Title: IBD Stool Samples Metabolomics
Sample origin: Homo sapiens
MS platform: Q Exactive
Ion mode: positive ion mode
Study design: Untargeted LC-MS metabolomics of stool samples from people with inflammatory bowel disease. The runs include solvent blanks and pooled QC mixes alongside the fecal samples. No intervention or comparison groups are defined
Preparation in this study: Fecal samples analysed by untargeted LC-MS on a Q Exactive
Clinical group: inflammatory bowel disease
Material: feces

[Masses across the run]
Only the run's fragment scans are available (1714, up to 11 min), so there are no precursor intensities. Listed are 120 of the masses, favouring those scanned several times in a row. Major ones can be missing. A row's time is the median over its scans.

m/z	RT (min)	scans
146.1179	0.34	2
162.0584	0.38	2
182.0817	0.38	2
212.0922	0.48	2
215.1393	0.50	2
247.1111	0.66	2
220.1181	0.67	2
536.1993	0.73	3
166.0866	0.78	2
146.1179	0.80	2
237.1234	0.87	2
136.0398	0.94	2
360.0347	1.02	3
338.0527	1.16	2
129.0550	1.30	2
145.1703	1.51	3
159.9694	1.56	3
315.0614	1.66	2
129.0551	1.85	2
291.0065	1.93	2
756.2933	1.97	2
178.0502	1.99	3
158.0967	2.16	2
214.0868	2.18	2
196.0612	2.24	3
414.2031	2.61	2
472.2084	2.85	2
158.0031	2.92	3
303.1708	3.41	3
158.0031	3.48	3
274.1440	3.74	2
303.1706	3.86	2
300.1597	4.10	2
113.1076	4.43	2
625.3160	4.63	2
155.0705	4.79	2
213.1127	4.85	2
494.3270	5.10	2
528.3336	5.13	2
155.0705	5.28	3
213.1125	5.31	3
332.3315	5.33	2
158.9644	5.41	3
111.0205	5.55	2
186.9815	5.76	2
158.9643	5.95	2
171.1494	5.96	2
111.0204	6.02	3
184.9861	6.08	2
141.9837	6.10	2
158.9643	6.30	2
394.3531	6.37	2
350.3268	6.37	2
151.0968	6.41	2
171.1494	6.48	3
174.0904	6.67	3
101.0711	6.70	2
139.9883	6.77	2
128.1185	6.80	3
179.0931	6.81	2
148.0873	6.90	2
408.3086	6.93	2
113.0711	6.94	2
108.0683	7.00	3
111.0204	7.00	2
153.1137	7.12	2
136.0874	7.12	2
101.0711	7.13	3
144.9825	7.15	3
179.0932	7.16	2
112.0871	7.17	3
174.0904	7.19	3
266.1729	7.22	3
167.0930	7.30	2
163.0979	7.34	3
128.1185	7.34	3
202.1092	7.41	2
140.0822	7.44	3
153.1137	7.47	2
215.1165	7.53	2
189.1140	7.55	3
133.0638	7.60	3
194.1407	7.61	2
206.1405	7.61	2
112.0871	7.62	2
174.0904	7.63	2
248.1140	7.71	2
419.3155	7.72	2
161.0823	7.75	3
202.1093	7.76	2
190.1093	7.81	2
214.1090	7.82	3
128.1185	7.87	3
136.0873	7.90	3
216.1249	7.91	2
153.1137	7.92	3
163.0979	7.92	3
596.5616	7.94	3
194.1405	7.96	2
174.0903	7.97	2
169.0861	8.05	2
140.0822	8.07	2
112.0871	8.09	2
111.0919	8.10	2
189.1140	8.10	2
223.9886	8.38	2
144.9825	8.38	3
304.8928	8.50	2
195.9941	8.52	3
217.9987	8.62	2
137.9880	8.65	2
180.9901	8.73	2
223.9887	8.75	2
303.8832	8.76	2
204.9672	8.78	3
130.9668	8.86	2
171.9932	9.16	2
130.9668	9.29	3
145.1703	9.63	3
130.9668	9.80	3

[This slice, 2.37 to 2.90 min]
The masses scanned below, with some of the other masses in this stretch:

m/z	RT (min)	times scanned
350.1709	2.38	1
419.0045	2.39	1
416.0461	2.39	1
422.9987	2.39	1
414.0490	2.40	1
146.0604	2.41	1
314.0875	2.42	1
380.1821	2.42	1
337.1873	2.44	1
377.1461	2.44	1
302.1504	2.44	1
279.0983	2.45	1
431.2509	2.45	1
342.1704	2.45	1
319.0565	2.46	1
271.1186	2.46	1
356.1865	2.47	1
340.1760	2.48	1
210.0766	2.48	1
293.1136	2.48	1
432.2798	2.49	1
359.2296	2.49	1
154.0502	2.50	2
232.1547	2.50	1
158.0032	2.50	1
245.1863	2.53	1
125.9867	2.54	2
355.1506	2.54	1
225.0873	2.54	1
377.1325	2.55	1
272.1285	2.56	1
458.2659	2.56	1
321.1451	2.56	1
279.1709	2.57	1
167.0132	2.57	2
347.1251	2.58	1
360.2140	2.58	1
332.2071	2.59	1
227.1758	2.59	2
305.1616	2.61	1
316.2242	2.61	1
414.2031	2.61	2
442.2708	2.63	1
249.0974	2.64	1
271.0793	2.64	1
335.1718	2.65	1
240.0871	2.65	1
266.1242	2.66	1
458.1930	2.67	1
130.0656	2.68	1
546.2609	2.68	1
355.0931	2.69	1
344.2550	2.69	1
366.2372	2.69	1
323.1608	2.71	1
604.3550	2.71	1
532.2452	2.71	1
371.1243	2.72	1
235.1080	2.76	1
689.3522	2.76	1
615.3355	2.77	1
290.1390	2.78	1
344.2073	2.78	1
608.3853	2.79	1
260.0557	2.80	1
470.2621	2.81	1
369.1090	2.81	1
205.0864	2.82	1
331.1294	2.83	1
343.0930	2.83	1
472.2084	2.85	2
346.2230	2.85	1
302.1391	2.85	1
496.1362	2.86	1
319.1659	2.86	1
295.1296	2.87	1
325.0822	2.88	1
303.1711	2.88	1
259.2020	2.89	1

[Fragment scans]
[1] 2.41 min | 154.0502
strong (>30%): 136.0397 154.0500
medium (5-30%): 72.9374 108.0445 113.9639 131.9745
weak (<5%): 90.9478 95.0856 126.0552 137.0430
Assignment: Ion C7H8NO3+, likely [M+H]+ of C7H7NO3; structure open.

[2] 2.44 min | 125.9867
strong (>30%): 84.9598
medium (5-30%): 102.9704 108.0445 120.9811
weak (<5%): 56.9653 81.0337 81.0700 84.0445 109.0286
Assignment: Likely calcium adduct ion: CaC3H4NO2+. Estimated probability 0.65.

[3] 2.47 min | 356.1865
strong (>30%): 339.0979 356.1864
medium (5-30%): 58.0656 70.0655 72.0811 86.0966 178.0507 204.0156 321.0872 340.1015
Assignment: Composition C21H26NO4+; not identified further. A better scan would help confirm this. Much of the strong signal is not assigned to this ion.

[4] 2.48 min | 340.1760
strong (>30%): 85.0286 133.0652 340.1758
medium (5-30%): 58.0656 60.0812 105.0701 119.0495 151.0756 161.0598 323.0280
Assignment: A weak lead: CAR 10:4;O2, C17H25NO6, [M+H]+. Estimated probability 0.52.
Assigned peaks: 340.1758: C17H26NO6+ precursor; 161.0598: C10H9O2+ (C7H17NO4 lost); 151.0756: C9H11O2+ (C8H15NO4 lost); 133.0652: C9H9O+; 119.0495: C8H7O+; 105.0701: C8H9+; 85.0286: C4H5O2+; 60.0812: C3H10N+; 58.0656: C3H8N+

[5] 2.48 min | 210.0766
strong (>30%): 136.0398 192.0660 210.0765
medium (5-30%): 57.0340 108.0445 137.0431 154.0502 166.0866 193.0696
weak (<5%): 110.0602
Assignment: Likely 2-hydroxy-5-(propanoylamino)benzoic acid, CCC(=O)Nc1ccc(O)c(C(=O)O)c1 (C10H11NO4, [M+H]+). Estimated probability 0.75. Class: Benzene and substituted derivatives.
Possible structures for C10H11NO4 [M+H]+ (probability): 2-hydroxy-5-(propanoylamino)benzoic acid, CCC(=O)Nc1ccc(O)c(C(=O)O)c1, p=0.75; 5-amino-2-hydroxy-3-propanoylbenzoic acid, CCC(=O)c1cc(N)cc(C(=O)O)c1O, p=0.05; not listed, p=0.20
Assigned peaks: 210.0765: C10H12NO4+ precursor; 192.0660: C10H10NO3+ (H2O lost); 166.0866: C9H12NO2+ (CO2 lost); 154.0502: C7H8NO3+ (*Nc1ccc(O)c(C(=O)O)c1); 136.0398: C7H6NO2+ (C3H6O2 lost); 108.0445: C6H6NO+ (C4H6O3 lost); 57.0340: C3H5O+ (C7H7NO3 lost)

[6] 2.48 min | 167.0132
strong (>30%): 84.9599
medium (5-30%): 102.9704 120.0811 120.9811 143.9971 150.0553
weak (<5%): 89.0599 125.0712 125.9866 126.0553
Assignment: Reads as inorganic or metal-containing ion. Estimated probability 0.80.

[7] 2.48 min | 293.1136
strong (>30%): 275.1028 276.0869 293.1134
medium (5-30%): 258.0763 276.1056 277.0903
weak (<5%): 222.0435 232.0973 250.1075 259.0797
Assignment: Composition C14H17N2O5+; not identified further. Estimated probability 0.99.
Assigned peaks: 293.1134: C14H17N2O5+ precursor; 276.0869: C14H14NO5+ (NH3 lost); 275.1028: C14H15N2O4+ (H2O lost); 258.0763: C14H12NO4+ (H2O + NH3 lost); 250.1075: C13H16NO4+ (HNCO lost); 232.0973: C13H14NO3+ (CH3NO2 lost)

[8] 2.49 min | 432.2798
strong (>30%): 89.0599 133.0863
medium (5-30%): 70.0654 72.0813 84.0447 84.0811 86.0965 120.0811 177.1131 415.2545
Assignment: Composition C18H42NO10+; not identified further. Estimated probability 1.00. Class: Organooxygen compounds.
Assigned peaks: 415.2545: C18H39O10+ (NH3 lost); 177.1131: C8H17O4+; 133.0863: C6H13O3+; 89.0599: C4H9O2+

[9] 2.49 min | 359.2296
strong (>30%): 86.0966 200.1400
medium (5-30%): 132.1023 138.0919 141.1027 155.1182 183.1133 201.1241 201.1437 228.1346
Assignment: [M+H]+ of C16H30N4O5; a weak lead is Asn-Leu-Ile, CCC(C)C(NC(=O)C(CC(C)C)NC(=O)C(N)CC(N)=O)C(=O)O or something close to it. Estimated probability 0.52. Class: Polypeptides.
Assigned peaks: 228.1346: C10H18N3O3+ (C6H13NO2 lost); 201.1241: C9H17N2O3+ (C7H14N2O2 lost); 200.1400: C9H18N3O2+ (C7H13NO3 lost); 183.1133: C9H15N2O2+ (C7H16N2O3 lost); 155.1182: C8H15N2O+; 141.1027: C7H13N2O+; 138.0919: C8H12NO+; 132.1023: C6H14NO2+; 86.0966: C5H12N+

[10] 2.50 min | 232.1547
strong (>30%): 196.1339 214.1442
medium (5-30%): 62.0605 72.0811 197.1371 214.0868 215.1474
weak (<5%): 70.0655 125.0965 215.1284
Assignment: Composition C11H22NO4+; not identified further. Estimated probability 1.00.
Assigned peaks: 215.1284: C11H19O4+ (NH3 lost); 214.1442: C11H20NO3+ (H2O lost); 196.1339: C11H18NO2+ (2 H2O lost); 125.0965: C8H13O+ (C3H9NO3 lost); 72.0811: C4H10N+ (C7H12O4 lost); 70.0655: C4H8N+ (C7H14O4 lost); 62.0605: C2H8NO+ (C9H14O3 lost)

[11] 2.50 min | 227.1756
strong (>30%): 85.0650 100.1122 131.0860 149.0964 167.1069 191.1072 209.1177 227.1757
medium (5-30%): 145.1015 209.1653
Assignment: Best ion formula, uncertain: C12H23N2O2+. Estimated probability 0.69.
Assigned peaks: 227.1757: C12H23N2O2+ precursor; 209.1653: C12H21N2O+ (H2O lost); 167.1069: C10H15O2+ (C2H8N2 lost); 149.0964: C10H13O+; 145.1015: C11H13+; 131.0860: C10H11+; 100.1122: C6H14N+ (C6H9NO2 lost); 85.0650: C5H9O+ (C7H14N2O lost)

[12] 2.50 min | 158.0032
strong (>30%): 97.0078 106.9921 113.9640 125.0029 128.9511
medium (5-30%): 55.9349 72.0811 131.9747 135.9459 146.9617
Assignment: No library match. No formula scored well.

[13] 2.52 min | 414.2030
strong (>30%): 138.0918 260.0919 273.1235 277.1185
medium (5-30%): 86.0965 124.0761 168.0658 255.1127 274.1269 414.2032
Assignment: Best ion formula, uncertain: C22H28N3O5+. Another ion of the same compound would help confirm this. Estimated probability 0.56.
Assigned peaks: 414.2032: C22H28N3O5+ precursor; 277.1185: C14H17N2O4+ (C8H11NO lost); 273.1235: C15H17N2O3+ (C7H11NO2 lost); 260.0919: C14H14NO4+ (C8H14N2O lost); 255.1127: C15H15N2O2+ (C7H13NO3 lost); 168.0658: C8H10NO3+; 138.0918: C8H12NO+; 124.0761: C7H10NO+; 86.0965: C5H12N+

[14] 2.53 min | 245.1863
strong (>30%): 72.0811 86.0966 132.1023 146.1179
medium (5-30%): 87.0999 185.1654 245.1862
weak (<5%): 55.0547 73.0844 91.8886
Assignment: Ion C12H25N2O3+, likely [M+H]+ of C12H24N2O3; structure open. Estimated probability 0.98. Class: Carboxylic acids and derivatives.
Assigned peaks: 245.1862: C12H25N2O3+ precursor; 185.1654: C10H21N2O+ (C2H4O2 lost); 146.1179: C7H16NO2+ (C5H9NO lost); 132.1023: C6H14NO2+ (C6H11NO lost); 86.0966: C5H12N+ (C7H13NO3 lost); 72.0811: C4H10N+ (C8H15NO3 lost)

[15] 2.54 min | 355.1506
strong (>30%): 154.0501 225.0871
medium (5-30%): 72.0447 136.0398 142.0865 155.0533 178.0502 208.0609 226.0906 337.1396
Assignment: Ion C16H23N2O7+, likely [M+H]+ of C16H22N2O7; structure open. Estimated probability 0.98.
Assigned peaks: 337.1396: C16H21N2O6+ (H2O lost); 225.0871: C10H13N2O4+ (C6H10O3 lost); 208.0609: C10H10NO4+ (C6H13NO3 lost); 178.0502: C9H8NO3+ (C7H15NO4 lost); 154.0501: C7H8NO3+; 142.0865: C7H12NO2+; 136.0398: C7H6NO2+; 72.0447: C3H6NO+

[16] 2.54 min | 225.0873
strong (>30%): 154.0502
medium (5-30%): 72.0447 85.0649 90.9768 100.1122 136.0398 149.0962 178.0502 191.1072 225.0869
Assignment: Ion C10H13N2O4+, likely [M+H]+ of C10H12N2O4; structure open. Estimated probability 0.92. Class: Benzene and substituted derivatives.
Possible structures for C10H12N2O4 [M+H]+ (probability): 3-(3-aminopropanoylamino)-4-hydroxybenzoic acid, NCCC(=O)Nc1cc(C(=O)O)ccc1O, p=0.18; 5-(3-aminopropanoylamino)-2-hydroxybenzoic acid, NCCC(=O)Nc1ccc(O)c(C(=O)O)c1, p=0.11; NCCC(=O)c1cc(O)c(O)cc1NC=O (in silico), p=0.03; not listed, p=0.68
Assigned peaks: 225.0869: C10H13N2O4+ precursor; 178.0502: C9H8NO3+ (CH5NO lost); 154.0502: C7H8NO3+ (C3H5NO lost); 136.0398: C7H6NO2+ (C3H7NO2 lost); 85.0649: C5H9O+ (C5H4N2O3 lost); 72.0447: C3H6NO+ (C7H7NO3 lost)

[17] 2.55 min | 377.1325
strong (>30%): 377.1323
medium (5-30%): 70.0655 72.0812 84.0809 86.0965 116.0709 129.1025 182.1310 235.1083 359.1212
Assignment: Elutes with scan 15, and the two masses fit one molecule, C16H22N2O7, as [M+H]+ there and [M+Na]+ here. That would make the ion C16H22N2NaO7+.
Assigned peaks: 377.1323: C16H22N2NaO7+ precursor; 359.1212: C16H20N2NaO6+ (H2O lost); 235.1083: C12H15N2O3+ (C4H7NaO4 lost); 129.1025: C6H13N2O+; 116.0709: C5H10NO2+; 86.0965: C5H12N+; 84.0809: C5H10N+; 72.0812: C4H10N+; 70.0655: C4H8N+

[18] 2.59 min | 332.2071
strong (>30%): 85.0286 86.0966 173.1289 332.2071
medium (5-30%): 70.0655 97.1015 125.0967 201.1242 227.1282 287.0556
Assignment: [M+H]+ of CAR 9:1;O2, C16H29NO6 (rule-based lipid annotation).
Assigned peaks: 332.2071: C16H30NO6+ precursor; 227.1282: C12H19O4+ (C4H11NO2 lost); 125.0967: C8H13O+; 97.1015: C7H13+; 86.0966: C5H12N+; 85.0286: C4H5O2+; 70.0655: C4H8N+

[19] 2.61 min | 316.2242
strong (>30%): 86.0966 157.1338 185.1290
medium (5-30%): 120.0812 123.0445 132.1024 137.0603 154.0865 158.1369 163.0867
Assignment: Ion C15H30N3O4+, likely [M+H]+ of C15H29N3O4; structure open. Estimated probability 0.95.
Possible structures for C15H29N3O4 [M+H]+ (probability): Ala-Ile-Ile, CCC(C)C(NC(=O)C(NC(=O)C(C)N)C(C)CC)C(=O)O, p=0.08; Ala-Ile-Leu, CCC(C)C(NC(=O)C(C)N)C(=O)NC(CC(C)C)C(=O)O, p=0.06; Ala-Leu-Ile, CCC(C)C(NC(=O)C(CC(C)C)NC(=O)C(C)N)C(=O)O, p=0.05; Ala-Leu-Leu, CC(C)CC(NC(=O)C(CC(C)C)NC(=O)C(C)N)C(=O)O, p=0.03; not listed, p=0.78
Assigned peaks: 185.1290: C9H17N2O2+ (C6H13NO2 lost); 163.0867: C9H11N2O+; 157.1338: C8H17N2O+ (C7H13NO3 lost); 154.0865: C8H12NO2+ (C7H18N2O2 lost); 137.0603: C8H9O2+; 132.1024: C6H14NO2+ (C9H16N2O2 lost); 123.0445: C7H7O2+; 120.0812: C8H10N+; 86.0966: C5H12N+

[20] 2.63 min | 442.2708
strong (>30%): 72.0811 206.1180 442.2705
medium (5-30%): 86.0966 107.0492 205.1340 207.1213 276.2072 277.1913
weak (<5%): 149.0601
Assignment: Ion C25H36N3O4+, likely [M+H]+ of C25H35N3O4; structure open. Estimated probability 0.96. Class: Phenols.
Possible structures for C25H35N3O4 [M+H]+ (probability): NCCCCN(CCCNC(=O)CCc1ccc(O)cc1)C(=O)CCc1ccc(O)cc1 (in silico), p=0.17; O=C(CCc1ccc(O)cc1)NCCCCNCCCNC(=O)CCc1ccc(O)cc1 (in silico), p=0.03; not listed, p=0.80
Assigned peaks: 442.2705: C25H36N3O4+ precursor; 277.1913: C16H25N2O2+ (C9H11NO2 lost); 276.2072: C16H26N3O+ (C9H10O3 lost); 206.1180: C12H16NO2+; 205.1340: C12H17N2O+; 149.0601: C9H9O2+; 107.0492: C7H7O+; 86.0966: C5H12N+; 72.0811: C4H10N+

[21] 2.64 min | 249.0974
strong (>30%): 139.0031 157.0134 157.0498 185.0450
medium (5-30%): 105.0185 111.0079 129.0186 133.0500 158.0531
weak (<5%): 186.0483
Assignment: Ion C10H17O7+, likely [M+H]+ of C10H16O7; structure open. Estimated probability 1.00. Class: Carboxylic acids and derivatives.
Assigned peaks: 185.0450: C8H9O5+; 157.0498: C7H9O4+ (C3H8O3 lost); 133.0500: C5H9O4+ (C5H8O3 lost); 129.0186: C5H5O4+ (C5H12O3 lost); 111.0079: C5H3O3+; 105.0185: C3H5O4+ (C7H12O3 lost)

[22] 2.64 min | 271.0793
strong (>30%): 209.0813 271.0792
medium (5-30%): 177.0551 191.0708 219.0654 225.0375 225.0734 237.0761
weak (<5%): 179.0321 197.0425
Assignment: Appears at about the same time as scan 21, and together they fit one molecule, C10H16O7, as [M+H]+ there and [M+Na]+ here. The ion is then C10H16NaO7+.

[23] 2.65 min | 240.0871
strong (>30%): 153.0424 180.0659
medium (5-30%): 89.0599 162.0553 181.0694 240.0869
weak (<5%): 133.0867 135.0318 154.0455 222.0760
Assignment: Ion C11H14NO5+, likely [M+H]+ of C11H13NO5; structure open. Estimated probability 0.99. Class: Carboxylic acids and derivatives.
Possible structures for C11H13NO5 [M+H]+ (probability): COC(=O)C(C)Nc1cc(C(=O)O)ccc1O (in silico), p=0.20; not listed, p=0.80
Assigned peaks: 240.0869: C11H14NO5+ precursor; 180.0659: C9H10NO3+ (C2H4O2 lost); 162.0553: C9H8NO2+ (C2H6O3 lost); 153.0424: C7H7NO3+•; 89.0599: C4H9O2+ (C7H5NO3 lost)

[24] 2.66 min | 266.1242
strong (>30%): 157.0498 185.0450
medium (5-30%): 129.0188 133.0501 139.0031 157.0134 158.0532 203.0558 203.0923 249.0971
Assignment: Elutes with scan 21, and the two masses fit one molecule, C10H16O7, as [M+H]+ there and [M+NH4]+ here. The ion is then C10H20NO7+.
Possible structures for C10H16O7 [M+NH4]+ (probability): CCOC(=O)CC(O)(CC(=O)OCC)C(=O)O, p=0.24; 5-ethoxy-3-ethoxycarbonyl-3-hydroxy-5-oxopentanoic acid, CCOC(=O)CC(O)(CC(=O)O)C(=O)OCC, p=0.18; 2-ethoxy-3-(2-ethoxy-2-oxoethyl)butanedioic acid, CCOC(=O)CC(C(=O)O)C(OCC)C(=O)O, p=0.04; 2-ethoxy-2-(2-ethoxy-2-oxoethyl)butanedioic acid, CCOC(=O)CC(CC(=O)O)(OCC)C(=O)O, p=0.03; not listed, p=0.51
Assigned peaks: 249.0971: C10H17O7+ (NH3 lost); 203.0923: C9H15O5+ (CH5NO2 lost); 203.0558: C8H11O6+; 185.0450: C8H9O5+; 157.0498: C7H9O4+; 133.0501: C5H9O4+ (C5H11NO3 lost); 129.0188: C5H5O4+

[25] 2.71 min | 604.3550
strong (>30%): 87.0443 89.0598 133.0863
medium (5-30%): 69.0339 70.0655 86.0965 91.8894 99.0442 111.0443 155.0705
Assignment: Ion C26H54NO14+, likely [M+NH4]+ of C26H50O14; structure open. Estimated probability 0.91.
Possible structures for C26H50O14 [M+NH4]+ (probability): OCCOCCOCCOCCOCCOC1COC2C(OCCOCCOCCOCCOCCO)COC12 (in silico), p=0.11; OCCOCCOCCOCCOCCOCCOC1COC2C(OCCOCCOCCOCCO)COC12 (in silico), p=0.04; not listed, p=0.85
Assigned peaks: 155.0705: C8H11O3+; 133.0863: C6H13O3+; 111.0443: C6H7O2+; 99.0442: C5H7O2+; 89.0598: C4H9O2+; 87.0443: C4H7O2+; 69.0339: C4H5O+

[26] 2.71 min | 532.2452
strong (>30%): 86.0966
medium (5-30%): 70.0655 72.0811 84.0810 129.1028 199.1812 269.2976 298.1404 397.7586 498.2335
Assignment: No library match. Tentative formulas, best first: C25H39N3NaO6S+ 0.11. Low-mass fragments fit 129.1028 C6H13N2O+, 86.0966 C5H12N+, 84.0810 C5H10N+, 72.0811 C4H10N+, 70.0655 C4H8N+.

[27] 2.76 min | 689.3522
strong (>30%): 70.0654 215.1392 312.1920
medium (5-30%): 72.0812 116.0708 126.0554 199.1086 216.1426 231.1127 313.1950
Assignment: Ion C33H49N6O10+, likely [M+H]+ of C33H48N6O10; structure open. Estimated probability 0.98.
Possible structures for C33H48N6O10 [M+H]+ (probability): CC(C)C(NC(=O)C1CCCN1C(=O)C1CCCN1C(=O)C(NC(=O)C(Cc1ccccc1)NC(=O)C(N)CCC(=O)O)C(C)O)C(=O)O (in silico), p=0.21; not listed, p=0.79
Assigned peaks: 312.1920: C15H26N3O4+; 231.1127: C13H15N2O2+; 215.1392: C10H19N2O3+; 199.1086: C9H15N2O3+; 126.0554: C6H8NO2+; 116.0708: C5H10NO2+; 72.0812: C4H10N+; 70.0654: C4H8N+

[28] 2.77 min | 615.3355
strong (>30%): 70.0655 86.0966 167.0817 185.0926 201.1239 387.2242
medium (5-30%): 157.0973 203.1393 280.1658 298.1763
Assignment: Ion C27H47N6O10+, likely [M+H]+ of C27H46N6O10; structure open. Estimated probability 0.99. Class: Polypeptides.
Assigned peaks: 298.1763: C14H24N3O4+; 280.1658: C14H22N3O3+; 203.1393: C9H19N2O3+; 201.1239: C9H17N2O3+; 185.0926: C8H13N2O3+; 167.0817: C8H11N2O2+; 157.0973: C7H13N2O2+; 86.0966: C5H12N+; 70.0655: C4H8N+

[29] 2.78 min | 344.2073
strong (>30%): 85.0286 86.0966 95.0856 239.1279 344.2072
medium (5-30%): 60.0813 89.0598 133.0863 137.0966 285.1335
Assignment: [M+H]+ of CAR 10:2;O2, C17H29NO6 (rule-based lipid annotation).
Assigned peaks: 344.2072: C17H30NO6+ precursor; 285.1335: C14H21O6+ (C3H9N lost); 239.1279: C13H19O4+ (C4H11NO2 lost); 137.0966: C9H13O+; 133.0863: C6H13O3+; 95.0856: C7H11+; 89.0598: C4H9O2+; 86.0966: C5H12N+; 85.0286: C4H5O2+; 60.0813: C3H10N+

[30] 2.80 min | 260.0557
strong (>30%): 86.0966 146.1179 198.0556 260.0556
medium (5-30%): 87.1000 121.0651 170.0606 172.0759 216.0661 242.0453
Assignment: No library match. No formula scored well. Neutral losses: H2O to 242.0453, CO2 to 216.0661.

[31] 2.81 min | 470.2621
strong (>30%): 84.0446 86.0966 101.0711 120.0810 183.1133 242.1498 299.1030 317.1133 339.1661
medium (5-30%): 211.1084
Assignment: Ion C21H36N5O7+, likely [M+H]+ of C21H35N5O7; structure open. Estimated probability 0.92. Class: Polypeptides.
Assigned peaks: 339.1661: C15H23N4O5+ (C6H13NO2 lost); 242.1498: C11H20N3O3+; 211.1084: C10H15N2O3+; 183.1133: C9H15N2O2+; 120.0810: C8H10N+; 101.0711: C4H9N2O+; 86.0966: C5H12N+; 84.0446: C4H6NO+

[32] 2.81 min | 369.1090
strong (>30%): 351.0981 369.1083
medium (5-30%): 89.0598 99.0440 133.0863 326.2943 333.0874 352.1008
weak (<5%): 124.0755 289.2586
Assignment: [M+H]+ of C19H16N2O6; best candidate, uncertain: CCc1cc(-c2n[nH]c(C(=O)O)c2-c2ccc3c(c2)OCO3)c(O)cc1O. Estimated probability 0.59.
Possible structures for C19H16N2O6 [M+H]+ (probability): CCc1cc(-c2n[nH]c(C(=O)O)c2-c2ccc3c(c2)OCO3)c(O)cc1O, p=0.59; not listed, p=0.41
Assigned peaks: 369.1083: C19H17N2O6+ precursor; 351.0981: C19H15N2O5+ (H2O lost); 333.0874: C19H13N2O4+ (2 H2O lost); 124.0755: C7H10NO+; 99.0440: C5H7O2+; 89.0598: C4H9O2+

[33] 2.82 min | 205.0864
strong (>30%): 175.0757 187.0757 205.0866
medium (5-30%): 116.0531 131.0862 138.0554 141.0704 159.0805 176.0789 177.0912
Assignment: Composition C12H13O3+; not identified further. Estimated probability 1.00.
Assigned peaks: 205.0866: C12H13O3+ precursor; 187.0757: C12H11O2+ (H2O lost); 177.0912: C11H13O2+ (CO lost); 175.0757: C11H11O2+ (CH2O lost); 159.0805: C11H11O+ (CH2O2 lost); 141.0704: C11H9+ (CH2O2 + H2O lost); 131.0862: C10H11+ (C2H2O3 lost)

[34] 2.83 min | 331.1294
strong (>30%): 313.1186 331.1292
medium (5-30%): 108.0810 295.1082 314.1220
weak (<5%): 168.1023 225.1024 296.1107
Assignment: Ion C17H19N2O5+, likely [M+H]+ of C17H18N2O5; structure open. Estimated probability 0.97.
Assigned peaks: 331.1292: C17H19N2O5+ precursor; 313.1186: C17H17N2O4+ (H2O lost); 295.1082: C17H15N2O3+ (2 H2O lost); 168.1023: C9H14NO2+ (C8H5NO3 lost); 108.0810: C7H10N+

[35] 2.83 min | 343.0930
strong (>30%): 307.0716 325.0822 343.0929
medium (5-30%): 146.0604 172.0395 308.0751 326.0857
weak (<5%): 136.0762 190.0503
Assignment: Ion C17H15N2O6+, likely [M+H]+ of C17H14N2O6; structure open. Estimated probability 0.71.
Assigned peaks: 343.0929: C17H15N2O6+ precursor; 325.0822: C17H13N2O5+ (H2O lost); 307.0716: C17H11N2O4+ (2 H2O lost); 172.0395: C10H6NO2+ (C7H9NO4 lost); 146.0604: C9H8NO+ (C8H7NO5 lost)

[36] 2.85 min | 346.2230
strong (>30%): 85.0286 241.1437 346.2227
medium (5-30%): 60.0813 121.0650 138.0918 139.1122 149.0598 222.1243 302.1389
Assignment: Lipid: CAR 10:1;O2 (C17H31NO6, [M+H]+).
Assigned peaks: 346.2227: C17H32NO6+ precursor; 241.1437: C13H21O4+ (C4H11NO2 lost); 149.0598: C9H9O2+; 139.1122: C9H15O+; 138.0918: C8H12NO+; 121.0650: C8H9O+; 85.0286: C4H5O2+; 60.0813: C3H10N+

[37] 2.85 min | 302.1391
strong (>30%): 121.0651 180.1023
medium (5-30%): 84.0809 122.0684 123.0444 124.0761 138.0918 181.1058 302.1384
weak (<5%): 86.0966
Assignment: [M+H]+ of C17H19NO4; best candidate, uncertain: Dihydro-N-Caffeoyltyramine, O=C(CCc1ccc(O)c(O)c1)NCCc1ccc(O)cc1. Estimated probability 0.66.
Possible structures for C17H19NO4 [M+H]+ (probability): Dihydro-N-Caffeoyltyramine, O=C(CCc1ccc(O)c(O)c1)NCCc1ccc(O)cc1, p=0.66; O=CN1CCC2=C(CCC(=O)C2)C1Cc1ccc(O)c(O)c1, p=0.12; not listed, p=0.22
Assigned peaks: 302.1384: C17H20NO4+ precursor; 180.1023: C10H14NO2+ (C7H6O2 lost); 138.0918: C8H12NO+ (C9H8O3 lost); 124.0761: C7H10NO+ (C10H10O3 lost); 123.0444: C7H7O2+ (C10H13NO2 lost); 121.0651: C8H9O+ (C9H11NO3 lost); 86.0966: C5H12N+; 84.0809: C5H10N+

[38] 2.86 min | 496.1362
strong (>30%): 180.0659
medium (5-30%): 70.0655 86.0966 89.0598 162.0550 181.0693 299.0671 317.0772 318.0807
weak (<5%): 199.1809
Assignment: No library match. No formula scored well. Low-mass fragments fit 89.0598 C4H9O2+, 86.0966 C5H12N+, 70.0655 C4H8N+.

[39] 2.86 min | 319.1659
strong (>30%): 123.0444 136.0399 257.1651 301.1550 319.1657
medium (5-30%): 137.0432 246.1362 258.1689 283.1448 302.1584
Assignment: Comes out with scan 37, and together they fit one molecule, C17H19NO4, as [M+H]+ there and [M+NH4]+ here. That would make the ion C17H23N2O4+.
Possible structures for C17H22N2O4 [M+H]+ (probability): CCc1c(Cc2[nH]c(C(=O)O)c(C)c2CC)[nH]c(C(=O)O)c1C, p=0.15; not listed, p=0.85
Assigned peaks: 319.1657: C17H23N2O4+ precursor; 301.1550: C17H21N2O3+ (H2O lost); 283.1448: C17H19N2O2+ (2 H2O lost); 257.1651: C16H21N2O+ (CH2O3 lost); 246.1362: C14H18N2O2+•; 136.0399: C7H6NO2+ (C10H17NO2 lost); 123.0444: C7H7O2+ (C10H16N2O2 lost)

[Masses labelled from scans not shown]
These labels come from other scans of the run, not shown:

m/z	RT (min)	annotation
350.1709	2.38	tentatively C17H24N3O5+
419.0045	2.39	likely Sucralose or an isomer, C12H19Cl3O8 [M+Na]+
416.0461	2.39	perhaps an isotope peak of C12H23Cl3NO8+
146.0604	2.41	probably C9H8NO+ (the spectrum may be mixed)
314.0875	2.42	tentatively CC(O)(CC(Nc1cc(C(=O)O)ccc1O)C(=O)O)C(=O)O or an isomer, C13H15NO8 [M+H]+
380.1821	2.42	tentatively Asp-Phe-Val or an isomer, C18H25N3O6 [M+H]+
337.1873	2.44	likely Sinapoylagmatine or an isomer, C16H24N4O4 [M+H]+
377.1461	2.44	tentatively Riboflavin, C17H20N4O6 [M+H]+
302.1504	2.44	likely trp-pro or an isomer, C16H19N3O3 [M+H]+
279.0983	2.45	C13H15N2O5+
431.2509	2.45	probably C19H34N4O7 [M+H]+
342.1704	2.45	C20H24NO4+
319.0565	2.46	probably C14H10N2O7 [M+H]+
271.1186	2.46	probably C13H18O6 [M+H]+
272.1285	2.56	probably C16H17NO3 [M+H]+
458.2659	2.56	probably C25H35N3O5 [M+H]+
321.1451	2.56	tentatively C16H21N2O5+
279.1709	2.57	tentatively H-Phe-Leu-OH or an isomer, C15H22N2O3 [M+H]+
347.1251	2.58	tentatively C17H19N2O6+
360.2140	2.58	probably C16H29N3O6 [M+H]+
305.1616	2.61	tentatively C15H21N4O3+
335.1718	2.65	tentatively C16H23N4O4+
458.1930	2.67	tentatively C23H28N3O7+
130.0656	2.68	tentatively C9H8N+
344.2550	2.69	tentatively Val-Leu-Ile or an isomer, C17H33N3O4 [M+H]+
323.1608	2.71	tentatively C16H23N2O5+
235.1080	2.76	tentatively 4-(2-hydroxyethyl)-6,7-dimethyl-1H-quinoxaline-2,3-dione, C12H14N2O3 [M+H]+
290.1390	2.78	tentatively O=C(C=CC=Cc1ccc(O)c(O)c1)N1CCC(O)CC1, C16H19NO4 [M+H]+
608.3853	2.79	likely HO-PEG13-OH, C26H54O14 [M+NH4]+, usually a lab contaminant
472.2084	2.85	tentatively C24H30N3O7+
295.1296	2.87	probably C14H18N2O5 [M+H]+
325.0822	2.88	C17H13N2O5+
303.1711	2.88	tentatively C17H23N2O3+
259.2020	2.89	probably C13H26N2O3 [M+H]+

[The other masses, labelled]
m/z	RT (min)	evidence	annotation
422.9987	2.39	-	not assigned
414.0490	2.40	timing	probably [M+NH4]+ of the molecule that gives 419.0045 (likely Sucralose or an isomer)
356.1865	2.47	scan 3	probably C21H26NO4+ (the spectrum may be mixed)
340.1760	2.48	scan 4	tentatively CAR 10:4;O2, C17H25NO6 [M+H]+
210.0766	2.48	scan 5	likely 2-hydroxy-5-(propanoylamino)benzoic acid, C10H11NO4 [M+H]+
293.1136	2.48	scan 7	C14H17N2O5+
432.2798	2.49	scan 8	C18H42NO10+
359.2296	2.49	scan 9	tentatively Asn-Leu-Ile or an isomer, C16H30N4O5 [M+H]+
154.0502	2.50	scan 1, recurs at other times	probably C7H7NO3 [M+H]+ (perhaps background, or a peak's tail)
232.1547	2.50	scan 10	C11H22NO4+
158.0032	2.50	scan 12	not assigned
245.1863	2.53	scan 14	probably C12H24N2O3 [M+H]+
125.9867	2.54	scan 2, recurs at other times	probably a calcium adduct ion (perhaps background, or a peak's tail)
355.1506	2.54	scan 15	probably C16H22N2O7 [M+H]+
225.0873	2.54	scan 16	probably C10H12N2O4 [M+H]+
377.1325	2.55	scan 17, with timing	probably [M+Na]+ of the molecule that gives 355.1506 (C16H22N2O7)
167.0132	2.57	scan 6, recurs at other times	probably an inorganic or metal-containing ion (perhaps background, or a peak's tail)
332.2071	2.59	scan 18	CAR 9:1;O2, C16H29NO6 [M+H]+
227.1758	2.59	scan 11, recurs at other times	tentatively C12H23N2O2+ (perhaps background, or a peak's tail)
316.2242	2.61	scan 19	probably C15H29N3O4 [M+H]+
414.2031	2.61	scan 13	tentatively C22H28N3O5+
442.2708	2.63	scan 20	probably C25H35N3O4 [M+H]+
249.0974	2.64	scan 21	probably C10H16O7 [M+H]+
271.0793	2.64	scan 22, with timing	probably [M+Na]+ of the molecule that gives 249.0974 (C10H16O7)
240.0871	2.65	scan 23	probably C11H13NO5 [M+H]+
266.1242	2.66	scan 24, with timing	probably [M+NH4]+ of the molecule that gives 249.0974 (C10H16O7)
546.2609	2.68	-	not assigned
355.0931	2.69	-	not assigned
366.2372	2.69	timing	probably [M+Na]+ of the molecule that gives 344.2550 (tentatively Val-Leu-Ile or an isomer)
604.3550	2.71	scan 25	probably C26H50O14 [M+NH4]+
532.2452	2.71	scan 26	not assigned
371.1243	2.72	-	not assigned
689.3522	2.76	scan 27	probably C33H48N6O10 [M+H]+
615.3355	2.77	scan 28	probably C27H46N6O10 [M+H]+
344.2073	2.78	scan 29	CAR 10:2;O2, C17H29NO6 [M+H]+
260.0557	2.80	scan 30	not assigned
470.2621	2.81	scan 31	probably C21H35N5O7 [M+H]+
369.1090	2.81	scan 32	tentatively CCc1cc(-c2n[nH]c(C(=O)O)c2-c2ccc3c(c2)OCO3)c(O)cc1O, C19H16N2O6 [M+H]+
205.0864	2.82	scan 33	C12H13O3+
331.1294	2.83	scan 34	probably C17H18N2O5 [M+H]+
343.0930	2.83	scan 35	probably C17H14N2O6 [M+H]+
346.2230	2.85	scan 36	CAR 10:1;O2, C17H31NO6 [M+H]+
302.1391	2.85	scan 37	tentatively Dihydro-N-Caffeoyltyramine, C17H19NO4 [M+H]+
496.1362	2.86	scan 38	not assigned
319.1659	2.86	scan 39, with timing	probably [M+NH4]+ of the molecule that gives 302.1391 (tentatively Dihydro-N-Caffeoyltyramine)

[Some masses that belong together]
- At 2.39 min, 2 masses probably come from one molecule, likely Sucralose or an isomer (C12H19Cl3O8): 419.0045 [M+Na]+ and 414.0490 [M+NH4]+.
- At 2.54 min, 2 masses probably come from one molecule, C16H22N2O7: 355.1506 [M+H]+ and 377.1325 [M+Na]+.
- At 2.64 min, 3 masses probably come from one molecule, C10H16O7: 249.0974 [M+H]+, 271.0793 [M+Na]+ and 266.1242 [M+NH4]+.
- At 2.69 min, 2 masses probably come from one molecule, tentatively Val-Leu-Ile or an isomer (C17H33N3O4): 344.2550 [M+H]+ and 366.2372 [M+Na]+.
- At 2.85 min, 2 masses probably come from one molecule, tentatively Dihydro-N-Caffeoyltyramine (C17H19NO4): 302.1391 [M+H]+ and 319.1659 [M+NH4]+.